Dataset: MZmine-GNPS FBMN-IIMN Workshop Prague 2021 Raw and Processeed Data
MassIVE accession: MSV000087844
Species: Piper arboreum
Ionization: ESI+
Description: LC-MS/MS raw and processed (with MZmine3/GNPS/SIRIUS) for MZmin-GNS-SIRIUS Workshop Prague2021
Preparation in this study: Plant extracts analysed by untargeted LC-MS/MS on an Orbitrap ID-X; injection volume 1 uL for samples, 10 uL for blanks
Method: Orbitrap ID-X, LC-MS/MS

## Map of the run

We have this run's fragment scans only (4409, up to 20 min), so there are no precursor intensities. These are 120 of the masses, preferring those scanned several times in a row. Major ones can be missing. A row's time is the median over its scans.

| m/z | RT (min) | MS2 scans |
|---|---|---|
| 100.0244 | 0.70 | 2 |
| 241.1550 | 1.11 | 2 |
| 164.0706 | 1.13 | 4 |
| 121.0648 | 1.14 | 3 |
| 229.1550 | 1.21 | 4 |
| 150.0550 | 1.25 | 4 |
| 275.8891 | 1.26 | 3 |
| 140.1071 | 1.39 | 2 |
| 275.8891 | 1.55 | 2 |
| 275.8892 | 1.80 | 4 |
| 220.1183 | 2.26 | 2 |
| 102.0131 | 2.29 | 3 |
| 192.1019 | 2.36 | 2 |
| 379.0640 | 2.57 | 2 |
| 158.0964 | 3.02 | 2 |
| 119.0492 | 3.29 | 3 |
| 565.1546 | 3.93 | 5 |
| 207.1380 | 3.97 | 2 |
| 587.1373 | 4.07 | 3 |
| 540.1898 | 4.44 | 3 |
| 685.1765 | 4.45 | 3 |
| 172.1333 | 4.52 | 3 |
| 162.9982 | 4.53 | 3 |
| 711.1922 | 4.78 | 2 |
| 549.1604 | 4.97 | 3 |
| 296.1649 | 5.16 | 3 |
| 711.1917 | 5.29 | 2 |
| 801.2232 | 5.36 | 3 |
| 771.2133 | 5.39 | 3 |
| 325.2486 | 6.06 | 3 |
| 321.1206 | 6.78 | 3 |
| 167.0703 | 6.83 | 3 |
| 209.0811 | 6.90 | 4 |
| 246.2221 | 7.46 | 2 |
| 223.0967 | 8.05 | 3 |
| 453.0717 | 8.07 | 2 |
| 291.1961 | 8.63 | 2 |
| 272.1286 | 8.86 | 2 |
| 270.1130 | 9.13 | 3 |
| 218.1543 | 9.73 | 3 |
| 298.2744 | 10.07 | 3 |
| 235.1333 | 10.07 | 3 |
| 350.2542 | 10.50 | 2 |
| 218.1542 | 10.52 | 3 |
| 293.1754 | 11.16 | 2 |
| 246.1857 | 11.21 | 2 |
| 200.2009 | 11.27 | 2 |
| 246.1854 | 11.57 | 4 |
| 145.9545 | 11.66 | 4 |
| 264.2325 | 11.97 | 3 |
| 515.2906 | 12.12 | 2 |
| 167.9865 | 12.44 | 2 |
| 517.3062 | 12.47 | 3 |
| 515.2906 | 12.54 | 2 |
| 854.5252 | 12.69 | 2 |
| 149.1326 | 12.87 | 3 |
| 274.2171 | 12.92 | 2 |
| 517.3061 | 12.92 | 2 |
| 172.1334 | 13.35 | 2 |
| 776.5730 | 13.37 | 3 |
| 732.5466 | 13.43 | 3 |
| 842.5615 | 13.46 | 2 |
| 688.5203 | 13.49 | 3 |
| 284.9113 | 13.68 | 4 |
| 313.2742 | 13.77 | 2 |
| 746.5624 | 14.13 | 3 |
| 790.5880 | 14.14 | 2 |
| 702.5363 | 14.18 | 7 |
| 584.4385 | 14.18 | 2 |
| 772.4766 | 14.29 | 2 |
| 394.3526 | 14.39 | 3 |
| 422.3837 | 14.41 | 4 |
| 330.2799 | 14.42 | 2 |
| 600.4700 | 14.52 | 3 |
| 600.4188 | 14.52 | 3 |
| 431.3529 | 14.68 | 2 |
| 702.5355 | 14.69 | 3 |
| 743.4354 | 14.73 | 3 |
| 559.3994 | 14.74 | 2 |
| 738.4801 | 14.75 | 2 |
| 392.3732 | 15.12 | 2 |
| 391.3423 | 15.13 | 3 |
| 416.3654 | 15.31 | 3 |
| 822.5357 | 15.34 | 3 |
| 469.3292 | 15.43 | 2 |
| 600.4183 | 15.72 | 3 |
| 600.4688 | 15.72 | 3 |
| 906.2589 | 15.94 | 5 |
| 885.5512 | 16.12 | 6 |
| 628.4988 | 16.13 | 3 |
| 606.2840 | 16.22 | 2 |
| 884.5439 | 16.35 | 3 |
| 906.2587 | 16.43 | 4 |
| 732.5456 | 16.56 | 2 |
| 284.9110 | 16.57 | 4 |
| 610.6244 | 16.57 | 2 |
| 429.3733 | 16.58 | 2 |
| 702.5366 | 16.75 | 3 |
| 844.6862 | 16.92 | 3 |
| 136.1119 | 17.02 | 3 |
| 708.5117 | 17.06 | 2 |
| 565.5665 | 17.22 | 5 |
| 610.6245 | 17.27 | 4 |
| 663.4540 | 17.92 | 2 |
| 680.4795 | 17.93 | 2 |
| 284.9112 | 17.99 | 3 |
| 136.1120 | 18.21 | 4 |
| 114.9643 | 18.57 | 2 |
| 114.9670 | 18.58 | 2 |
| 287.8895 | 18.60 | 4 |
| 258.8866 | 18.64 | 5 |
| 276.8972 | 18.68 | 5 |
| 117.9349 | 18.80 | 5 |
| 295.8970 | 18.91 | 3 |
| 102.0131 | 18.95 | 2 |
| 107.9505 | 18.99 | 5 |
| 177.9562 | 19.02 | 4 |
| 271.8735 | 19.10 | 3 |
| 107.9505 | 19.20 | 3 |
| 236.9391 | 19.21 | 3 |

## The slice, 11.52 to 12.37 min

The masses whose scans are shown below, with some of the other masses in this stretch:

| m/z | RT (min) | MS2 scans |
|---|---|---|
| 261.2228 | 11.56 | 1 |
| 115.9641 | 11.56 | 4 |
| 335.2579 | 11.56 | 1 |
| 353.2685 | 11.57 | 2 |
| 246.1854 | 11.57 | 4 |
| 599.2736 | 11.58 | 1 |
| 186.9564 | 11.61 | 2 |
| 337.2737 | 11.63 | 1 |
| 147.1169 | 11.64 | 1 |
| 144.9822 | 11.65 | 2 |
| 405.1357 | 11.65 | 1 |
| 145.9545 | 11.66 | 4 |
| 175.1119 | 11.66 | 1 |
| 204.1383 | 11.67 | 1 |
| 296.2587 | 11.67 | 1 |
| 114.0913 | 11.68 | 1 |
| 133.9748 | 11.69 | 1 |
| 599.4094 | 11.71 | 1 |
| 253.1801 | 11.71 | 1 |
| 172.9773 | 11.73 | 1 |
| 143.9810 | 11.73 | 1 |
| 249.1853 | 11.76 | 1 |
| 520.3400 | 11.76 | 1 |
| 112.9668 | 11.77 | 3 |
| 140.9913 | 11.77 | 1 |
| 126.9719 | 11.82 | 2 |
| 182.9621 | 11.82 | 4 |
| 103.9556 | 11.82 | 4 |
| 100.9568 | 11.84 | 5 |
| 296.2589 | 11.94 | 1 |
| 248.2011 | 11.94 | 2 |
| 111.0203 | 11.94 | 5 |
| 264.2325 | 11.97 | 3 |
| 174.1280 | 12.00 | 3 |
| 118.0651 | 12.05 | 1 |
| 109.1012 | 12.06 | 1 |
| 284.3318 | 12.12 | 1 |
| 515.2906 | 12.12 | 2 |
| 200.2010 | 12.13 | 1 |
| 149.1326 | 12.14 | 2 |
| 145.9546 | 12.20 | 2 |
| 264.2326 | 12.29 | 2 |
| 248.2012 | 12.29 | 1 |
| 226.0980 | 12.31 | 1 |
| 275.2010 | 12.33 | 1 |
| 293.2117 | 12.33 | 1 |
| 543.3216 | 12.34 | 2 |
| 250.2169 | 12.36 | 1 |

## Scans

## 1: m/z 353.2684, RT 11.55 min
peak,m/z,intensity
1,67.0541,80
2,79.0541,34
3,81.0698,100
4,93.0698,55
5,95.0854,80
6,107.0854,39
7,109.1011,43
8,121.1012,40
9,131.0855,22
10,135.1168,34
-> [M+H]+ of MG 18:3, C21H36O4. (p = 0.93).
Annotated peaks: m/z 135.1168 C10H15+; m/z 131.0855 C10H11+; m/z 121.1012 C9H13+; m/z 109.1011 C8H13+; m/z 107.0854 C8H11+; m/z 95.0854 C7H11+; m/z 93.0698 C7H9+; m/z 81.0698 C6H9+; m/z 79.0541 C6H7+; m/z 67.0541 C5H7+

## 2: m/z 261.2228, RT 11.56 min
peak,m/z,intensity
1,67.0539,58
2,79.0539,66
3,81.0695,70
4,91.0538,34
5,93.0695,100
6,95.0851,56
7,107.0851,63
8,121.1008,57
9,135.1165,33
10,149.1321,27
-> The ion is C18H29O+. (p = 1.00).
Annotated peaks: m/z 149.1321 C11H17+; m/z 135.1165 C10H15+; m/z 121.1008 C9H13+; m/z 107.0851 C8H11+; m/z 95.0851 C7H11+; m/z 93.0695 C7H9+; m/z 91.0538 C7H7+; m/z 81.0695 C6H9+; m/z 79.0539 C6H7+; m/z 67.0539 C5H7+

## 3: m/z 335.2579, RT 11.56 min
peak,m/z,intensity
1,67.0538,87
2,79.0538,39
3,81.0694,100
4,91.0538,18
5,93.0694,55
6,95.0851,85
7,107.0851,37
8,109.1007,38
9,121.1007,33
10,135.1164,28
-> Appears at about the same time as scan 1, and together they fit one molecule, C21H36O4, as [M+H]+ there and [M+H-H2O]+ here. The ion is then C21H35O3+.
Annotated peaks: m/z 135.1164 C10H15+; m/z 121.1007 C9H13+; m/z 109.1007 C8H13+; m/z 107.0851 C8H11+; m/z 95.0851 C7H11+; m/z 93.0694 C7H9+; m/z 91.0538 C7H7+; m/z 81.0694 C6H9+; m/z 79.0538 C6H7+; m/z 67.0538 C5H7+

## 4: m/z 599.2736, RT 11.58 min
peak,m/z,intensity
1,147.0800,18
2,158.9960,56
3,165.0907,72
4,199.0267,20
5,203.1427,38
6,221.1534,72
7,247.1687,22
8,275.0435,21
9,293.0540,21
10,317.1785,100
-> Unknown.

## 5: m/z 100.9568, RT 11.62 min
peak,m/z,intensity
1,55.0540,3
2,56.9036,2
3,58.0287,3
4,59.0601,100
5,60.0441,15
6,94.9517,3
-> Unassigned.

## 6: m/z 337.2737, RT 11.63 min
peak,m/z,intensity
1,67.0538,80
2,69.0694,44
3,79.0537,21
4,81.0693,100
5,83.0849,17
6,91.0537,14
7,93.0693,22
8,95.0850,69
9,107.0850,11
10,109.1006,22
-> Probably MG 18:2, C21H38O4, as [M+H-H2O]+. (p = 0.89).
Annotated peaks: m/z 109.1006 C8H13+; m/z 107.0850 C8H11+; m/z 95.0850 C7H11+; m/z 93.0693 C7H9+; m/z 91.0537 C7H7+; m/z 83.0849 C6H11+; m/z 81.0693 C6H9+; m/z 79.0537 C6H7+; m/z 69.0694 C5H9+; m/z 67.0538 C5H7+

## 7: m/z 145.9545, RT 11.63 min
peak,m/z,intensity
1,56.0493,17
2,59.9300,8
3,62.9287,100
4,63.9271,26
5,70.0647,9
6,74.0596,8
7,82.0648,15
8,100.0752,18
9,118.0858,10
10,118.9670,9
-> Reads as inorganic or metal-containing ion. This scan alone may not settle the call. (p = 0.78)

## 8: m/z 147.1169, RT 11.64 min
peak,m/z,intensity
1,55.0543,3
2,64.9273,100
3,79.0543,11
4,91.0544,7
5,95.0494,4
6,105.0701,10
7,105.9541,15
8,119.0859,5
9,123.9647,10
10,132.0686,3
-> The ion is C11H15+. Some main peaks are unassigned, so the spectrum may be mixed.

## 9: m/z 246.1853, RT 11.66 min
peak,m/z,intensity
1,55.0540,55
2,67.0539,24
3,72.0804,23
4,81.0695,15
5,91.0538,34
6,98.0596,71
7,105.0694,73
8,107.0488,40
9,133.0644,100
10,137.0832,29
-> A weak lead: FA 12:4 amide of pyrrolidine, C16H23NO, [M+H]+. (p = 0.76).
Annotated peaks: m/z 137.0832 C8H11NO+•; m/z 133.0644 C9H9O+; m/z 107.0488 C7H7O+; m/z 105.0694 C8H9+; m/z 98.0596 C5H8NO+; m/z 91.0538 C7H7+; m/z 81.0695 C6H9+; m/z 72.0804 C4H10N+; m/z 67.0539 C5H7+; m/z 55.0540 C4H7+

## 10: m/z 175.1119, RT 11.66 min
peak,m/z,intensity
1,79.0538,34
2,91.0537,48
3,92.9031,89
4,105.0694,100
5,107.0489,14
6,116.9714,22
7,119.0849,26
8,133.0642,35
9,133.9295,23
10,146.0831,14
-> The ion is C12H15O+. (p = 0.99).
Annotated peaks: m/z 133.0642 C9H9O+; m/z 119.0849 C9H11+; m/z 107.0489 C7H7O+; m/z 105.0694 C8H9+; m/z 91.0537 C7H7+; m/z 79.0538 C6H7+

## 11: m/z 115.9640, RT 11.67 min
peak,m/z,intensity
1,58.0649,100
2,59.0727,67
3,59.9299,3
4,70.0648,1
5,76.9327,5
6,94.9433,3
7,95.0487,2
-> Probably not a sample metabolite as such: nickel adduct ion, NiC2H4NO+. This scan alone may not settle the call. (p = 0.85)

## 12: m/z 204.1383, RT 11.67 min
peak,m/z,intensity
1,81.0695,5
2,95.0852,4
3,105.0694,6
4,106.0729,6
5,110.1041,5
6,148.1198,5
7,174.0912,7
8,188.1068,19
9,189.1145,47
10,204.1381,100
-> C13H18NO+; most likely C13H17NO as [M+H]+. No structure assigned. (p = 0.71).
Annotated peaks: m/z 204.1381 C13H18NO+ precursor; m/z 189.1145 C12H15NO+•; m/z 188.1068 C12H14NO+; m/z 174.0912 C11H12NO+; m/z 105.0694 C8H9+; m/z 95.0852 C7H11+; m/z 81.0695 C6H9+

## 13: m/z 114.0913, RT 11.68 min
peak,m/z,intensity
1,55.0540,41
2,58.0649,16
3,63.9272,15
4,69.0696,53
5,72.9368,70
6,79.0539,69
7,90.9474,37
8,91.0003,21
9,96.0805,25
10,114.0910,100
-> C6H12NO+; most likely C6H11NO as [M+H]+. No structure assigned. (p = 0.79).
Annotated peaks: m/z 114.0910 C6H12NO+ precursor; m/z 96.0805 C6H10N+; m/z 79.0539 C6H7+; m/z 69.0696 C5H9+; m/z 58.0649 C3H8N+; m/z 55.0540 C4H7+
Candidates, with the chance of each: Caprolactam, OC1=NCCCCC1 as [M+H]+: 0.12; Aminocaproic acid, NCCCCCC(=O)O as [M+H-H2O]+: 0.04; Leucine, CC(C)CC(N)C(=O)O as [M+H-H2O]+: 0.04; 3-iminohexan-2-one, CCCC(=N)C(C)=O as [M+H]+: 0.03; not listed: 0.77

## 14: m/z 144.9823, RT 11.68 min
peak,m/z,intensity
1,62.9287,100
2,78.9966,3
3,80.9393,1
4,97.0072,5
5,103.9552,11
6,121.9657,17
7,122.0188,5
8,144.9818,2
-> Reads as inorganic or metal-containing ion. (p = 0.80)

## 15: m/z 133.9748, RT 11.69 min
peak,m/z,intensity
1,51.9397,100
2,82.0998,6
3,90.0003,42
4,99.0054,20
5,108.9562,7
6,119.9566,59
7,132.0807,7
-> Reads as inorganic or metal-containing ion. (p = 0.80)

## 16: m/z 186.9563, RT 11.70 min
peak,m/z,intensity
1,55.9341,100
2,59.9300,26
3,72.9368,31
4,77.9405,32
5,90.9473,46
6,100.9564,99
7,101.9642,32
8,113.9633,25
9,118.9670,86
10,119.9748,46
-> Reads as inorganic or metal-containing ion. (p = 0.80)

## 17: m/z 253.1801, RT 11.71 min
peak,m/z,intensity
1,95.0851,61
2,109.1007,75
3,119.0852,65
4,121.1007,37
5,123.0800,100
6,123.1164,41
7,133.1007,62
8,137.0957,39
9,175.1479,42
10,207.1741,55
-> C15H25O3+; most likely C15H24O3 as [M+H]+. No structure assigned. (p = 0.83).
Annotated peaks: m/z 207.1741 C14H23O+; m/z 175.1479 C13H19+; m/z 137.0957 C9H13O+; m/z 133.1007 C10H13+; m/z 123.1164 C9H15+; m/z 123.0800 C8H11O+; m/z 121.1007 C9H13+; m/z 119.0852 C9H11+; m/z 109.1007 C8H13+; m/z 95.0851 C7H11+

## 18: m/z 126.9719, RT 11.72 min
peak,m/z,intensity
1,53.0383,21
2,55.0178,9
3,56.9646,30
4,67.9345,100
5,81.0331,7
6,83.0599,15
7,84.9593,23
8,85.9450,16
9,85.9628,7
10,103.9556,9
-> Reads as inorganic or metal-containing ion. (p = 0.80)

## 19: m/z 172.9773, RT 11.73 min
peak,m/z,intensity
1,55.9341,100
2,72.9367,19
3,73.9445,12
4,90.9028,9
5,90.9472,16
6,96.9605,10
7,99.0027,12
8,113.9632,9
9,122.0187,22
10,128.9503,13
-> Reads as inorganic or metal-containing ion. (p = 0.80)

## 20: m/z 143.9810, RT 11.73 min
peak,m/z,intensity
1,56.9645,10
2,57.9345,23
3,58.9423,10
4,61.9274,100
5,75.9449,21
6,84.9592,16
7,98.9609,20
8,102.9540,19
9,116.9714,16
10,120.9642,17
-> Reads as inorganic or metal-containing ion. (p = 0.80)

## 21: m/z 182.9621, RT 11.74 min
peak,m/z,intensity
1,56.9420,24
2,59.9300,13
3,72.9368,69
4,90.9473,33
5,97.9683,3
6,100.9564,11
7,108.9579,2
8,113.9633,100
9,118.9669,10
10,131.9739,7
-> Reads as inorganic or metal-containing ion. (p = 0.80)

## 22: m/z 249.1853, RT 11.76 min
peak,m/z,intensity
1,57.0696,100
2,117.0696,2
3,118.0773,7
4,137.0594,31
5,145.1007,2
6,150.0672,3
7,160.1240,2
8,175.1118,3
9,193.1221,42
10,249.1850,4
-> The ion is C16H25O2+. (p = 1.00).
Annotated peaks: m/z 249.1850 C16H25O2+ precursor; m/z 193.1221 C12H17O2+; m/z 137.0594 C8H9O2+; m/z 57.0696 C4H9+

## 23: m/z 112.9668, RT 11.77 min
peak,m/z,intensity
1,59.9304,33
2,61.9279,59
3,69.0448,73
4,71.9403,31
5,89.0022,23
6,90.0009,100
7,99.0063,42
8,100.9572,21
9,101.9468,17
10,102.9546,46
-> Reads as inorganic or metal-containing ion. (p = 0.80)

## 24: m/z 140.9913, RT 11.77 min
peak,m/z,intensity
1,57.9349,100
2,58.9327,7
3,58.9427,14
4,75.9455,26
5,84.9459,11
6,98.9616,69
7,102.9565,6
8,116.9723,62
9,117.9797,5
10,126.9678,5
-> Reads as inorganic or metal-containing ion. (p = 0.80)

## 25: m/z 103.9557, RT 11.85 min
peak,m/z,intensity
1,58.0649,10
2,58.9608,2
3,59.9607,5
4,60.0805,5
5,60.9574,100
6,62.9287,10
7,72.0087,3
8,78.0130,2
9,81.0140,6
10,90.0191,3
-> Reads as inorganic or metal-containing ion. (p = 0.80)

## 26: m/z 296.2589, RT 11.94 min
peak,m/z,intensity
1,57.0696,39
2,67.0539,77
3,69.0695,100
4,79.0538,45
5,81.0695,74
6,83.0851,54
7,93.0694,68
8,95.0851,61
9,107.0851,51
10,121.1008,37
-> The ion is C18H34NO2+. (p = 1.00).
Annotated peaks: m/z 121.1008 C9H13+; m/z 107.0851 C8H11+; m/z 95.0851 C7H11+; m/z 93.0694 C7H9+; m/z 83.0851 C6H11+; m/z 81.0695 C6H9+; m/z 79.0538 C6H7+; m/z 69.0695 C5H9+; m/z 67.0539 C5H7+; m/z 57.0696 C4H9+

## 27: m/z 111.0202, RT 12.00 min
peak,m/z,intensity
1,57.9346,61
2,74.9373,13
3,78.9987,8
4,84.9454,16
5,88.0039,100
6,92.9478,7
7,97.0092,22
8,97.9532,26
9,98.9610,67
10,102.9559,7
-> Reads as inorganic or metal-containing ion. (p = 0.80)

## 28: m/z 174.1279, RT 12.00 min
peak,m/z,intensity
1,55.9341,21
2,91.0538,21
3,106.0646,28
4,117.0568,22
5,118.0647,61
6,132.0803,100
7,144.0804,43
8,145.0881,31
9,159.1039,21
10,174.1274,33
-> C12H16N+; most likely C12H15N as [M+H]+. No structure assigned. (p = 0.78).
Annotated peaks: m/z 174.1274 C12H16N+ precursor; m/z 159.1039 C11H13N+•; m/z 145.0881 C10H11N+•; m/z 144.0804 C10H10N+; m/z 132.0803 C9H10N+; m/z 118.0647 C8H8N+; m/z 117.0568 C8H7N+•; m/z 106.0646 C7H8N+; m/z 91.0538 C7H7+
Candidates for C12H15N [M+H]+, with the chance of each: 2,2,4-Trimethyl-1,2-dihydroquinoline, CC1=CC(C)(C)Nc2ccccc21: 0.45; 2,2,3-trimethyl-1H-quinoline, CC1=Cc2ccccc2NC1(C)C: 0.06; not listed: 0.49

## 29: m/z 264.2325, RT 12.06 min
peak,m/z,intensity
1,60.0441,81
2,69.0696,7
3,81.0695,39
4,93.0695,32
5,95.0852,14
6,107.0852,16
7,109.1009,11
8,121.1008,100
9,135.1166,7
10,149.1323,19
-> The ion is C17H30NO+. (p = 1.00). Likely class: Prenol lipids.
Annotated peaks: m/z 149.1323 C11H17+; m/z 135.1166 C10H15+; m/z 121.1008 C9H13+; m/z 109.1009 C8H13+; m/z 107.0852 C8H11+; m/z 95.0852 C7H11+; m/z 93.0695 C7H9+; m/z 81.0695 C6H9+; m/z 69.0696 C5H9+; m/z 60.0441 C2H6NO+
Candidates for C17H29NO [M+H]+, with the chance of each: CC(=O)NC1(C)CCC(C(C)=CC=CC(C)C)CC1: 0.16; CC(=O)NC(C)(CCC=C(C)C)C1CC=C(C)CC1 (in silico): 0.06; CC(=O)NC12CCCC(C)(CCC3C1CC3(C)C)C2: 0.04; not listed: 0.74

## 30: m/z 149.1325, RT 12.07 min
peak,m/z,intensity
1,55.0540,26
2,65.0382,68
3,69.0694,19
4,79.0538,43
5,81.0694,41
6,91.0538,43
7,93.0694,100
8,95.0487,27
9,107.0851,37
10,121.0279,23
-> The ion is C11H17+. (p = 1.00).
Annotated peaks: m/z 107.0851 C8H11+; m/z 93.0694 C7H9+; m/z 91.0538 C7H7+; m/z 81.0694 C6H9+; m/z 79.0538 C6H7+; m/z 69.0694 C5H9+; m/z 65.0382 C5H5+; m/z 55.0540 C4H7+

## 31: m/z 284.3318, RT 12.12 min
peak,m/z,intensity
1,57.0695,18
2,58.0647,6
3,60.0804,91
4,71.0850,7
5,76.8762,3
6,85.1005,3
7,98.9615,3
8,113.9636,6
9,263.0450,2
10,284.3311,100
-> C19H42N+; most likely C19H42N as [M]+. No structure assigned. (p = 0.99). Likely class: Organonitrogen compounds.
Annotated peaks: m/z 284.3311 C19H42N+ precursor; m/z 71.0850 C5H11+; m/z 60.0804 C3H10N+; m/z 58.0647 C3H8N+; m/z 57.0695 C4H9+
Candidates for C19H42N [M]+, with the chance of each: cetrimonium, CCCCCCCCCCCCCCCC[N+](C)(C)C: 0.17; not listed: 0.83

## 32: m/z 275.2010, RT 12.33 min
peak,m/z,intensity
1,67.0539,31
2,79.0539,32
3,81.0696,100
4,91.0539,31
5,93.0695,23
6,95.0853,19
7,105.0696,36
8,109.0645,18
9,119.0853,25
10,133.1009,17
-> The ion is C18H27O2+. (p = 1.00). Likely class: Fatty Acyls.
Annotated peaks: m/z 133.1009 C10H13+; m/z 119.0853 C9H11+; m/z 109.0645 C7H9O+; m/z 105.0696 C8H9+; m/z 95.0853 C7H11+; m/z 93.0695 C7H9+; m/z 91.0539 C7H7+; m/z 81.0696 C6H9+; m/z 79.0539 C6H7+; m/z 67.0539 C5H7+

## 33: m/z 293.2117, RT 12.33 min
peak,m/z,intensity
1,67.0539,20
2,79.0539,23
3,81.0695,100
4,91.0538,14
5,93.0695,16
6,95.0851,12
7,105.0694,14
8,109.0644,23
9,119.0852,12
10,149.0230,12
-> The ion is C18H29O3+. (p = 1.00).
Annotated peaks: m/z 119.0852 C9H11+; m/z 109.0644 C7H9O+; m/z 105.0694 C8H9+; m/z 95.0851 C7H11+; m/z 93.0695 C7H9+; m/z 91.0538 C7H7+; m/z 81.0695 C6H9+; m/z 79.0539 C6H7+; m/z 67.0539 C5H7+

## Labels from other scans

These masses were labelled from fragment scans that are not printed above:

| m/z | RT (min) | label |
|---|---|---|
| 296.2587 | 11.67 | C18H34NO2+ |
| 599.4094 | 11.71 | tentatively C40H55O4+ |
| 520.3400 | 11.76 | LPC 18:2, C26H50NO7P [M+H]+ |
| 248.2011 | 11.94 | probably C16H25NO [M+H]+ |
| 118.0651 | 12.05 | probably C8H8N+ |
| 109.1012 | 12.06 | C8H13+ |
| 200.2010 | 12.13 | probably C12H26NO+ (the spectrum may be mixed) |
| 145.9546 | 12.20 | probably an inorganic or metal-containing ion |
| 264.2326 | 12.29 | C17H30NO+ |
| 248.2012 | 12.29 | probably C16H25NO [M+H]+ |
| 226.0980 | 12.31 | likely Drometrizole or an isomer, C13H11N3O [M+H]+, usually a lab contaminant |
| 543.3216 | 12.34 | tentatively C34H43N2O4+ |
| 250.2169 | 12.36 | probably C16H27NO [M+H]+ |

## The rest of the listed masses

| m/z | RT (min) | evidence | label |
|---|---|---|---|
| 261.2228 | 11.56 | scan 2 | C18H29O+ |
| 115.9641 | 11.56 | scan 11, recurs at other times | probably a nickel adduct ion (perhaps background, or a peak's tail) |
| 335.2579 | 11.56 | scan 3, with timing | probably [M+H-H2O]+ of the molecule that gives 353.2685 (MG 18:3) |
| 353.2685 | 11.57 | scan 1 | MG 18:3, C21H36O4 [M+H]+ |
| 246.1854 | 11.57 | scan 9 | tentatively FA 12:4 amide of pyrrolidine, C16H23NO [M+H]+ |
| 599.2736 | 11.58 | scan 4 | unknown |
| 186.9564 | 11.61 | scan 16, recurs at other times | probably an inorganic or metal-containing ion (perhaps background, or a peak's tail) |
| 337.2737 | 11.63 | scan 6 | likely MG 18:2, C21H38O4 [M+H-H2O]+ |
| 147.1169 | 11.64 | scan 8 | probably C11H15+ (the spectrum may be mixed) |
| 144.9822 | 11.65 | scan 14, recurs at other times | probably an inorganic or metal-containing ion (perhaps background, or a peak's tail) |
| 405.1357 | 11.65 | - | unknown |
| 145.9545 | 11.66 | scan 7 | probably an inorganic or metal-containing ion |
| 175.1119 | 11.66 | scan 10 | C12H15O+ |
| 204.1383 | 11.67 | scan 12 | probably C13H17NO [M+H]+ |
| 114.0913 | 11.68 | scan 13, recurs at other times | probably C6H11NO [M+H]+ (perhaps background, or a peak's tail) |
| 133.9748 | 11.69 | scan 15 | probably an inorganic or metal-containing ion |
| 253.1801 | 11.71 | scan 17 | probably C15H24O3 [M+H]+ |
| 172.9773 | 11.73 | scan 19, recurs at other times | probably an inorganic or metal-containing ion (perhaps background, or a peak's tail) |
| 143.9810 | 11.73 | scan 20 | probably an inorganic or metal-containing ion |
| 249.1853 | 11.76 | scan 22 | C16H25O2+ |
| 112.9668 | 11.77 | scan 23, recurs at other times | probably an inorganic or metal-containing ion (perhaps background, or a peak's tail) |
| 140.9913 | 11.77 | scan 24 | probably an inorganic or metal-containing ion |
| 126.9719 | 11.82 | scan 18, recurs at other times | probably an inorganic or metal-containing ion (perhaps background, or a peak's tail) |
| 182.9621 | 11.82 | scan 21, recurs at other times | probably an inorganic or metal-containing ion (perhaps background, or a peak's tail) |
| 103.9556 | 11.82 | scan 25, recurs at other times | probably an inorganic or metal-containing ion (perhaps background, or a peak's tail) |
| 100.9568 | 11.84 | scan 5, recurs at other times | unknown (perhaps background, or a peak's tail) |
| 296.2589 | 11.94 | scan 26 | C18H34NO2+ |
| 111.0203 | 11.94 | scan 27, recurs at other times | probably an inorganic or metal-containing ion (perhaps background, or a peak's tail) |
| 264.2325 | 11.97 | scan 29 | C17H30NO+ |
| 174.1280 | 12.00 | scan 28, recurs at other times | probably C12H15N [M+H]+ (perhaps background, or a peak's tail) |
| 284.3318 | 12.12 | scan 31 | probably C19H42N [M]+ |
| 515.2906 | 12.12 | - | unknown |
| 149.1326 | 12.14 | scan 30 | C11H17+ |
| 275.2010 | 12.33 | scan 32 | C18H27O2+ |
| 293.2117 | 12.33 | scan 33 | C18H29O3+ |

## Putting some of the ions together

- At 11.57 min, 2 masses probably come from one molecule, MG 18:3 (C21H36O4): 353.2685 [M+H]+ and 335.2579 [M+H-H2O]+.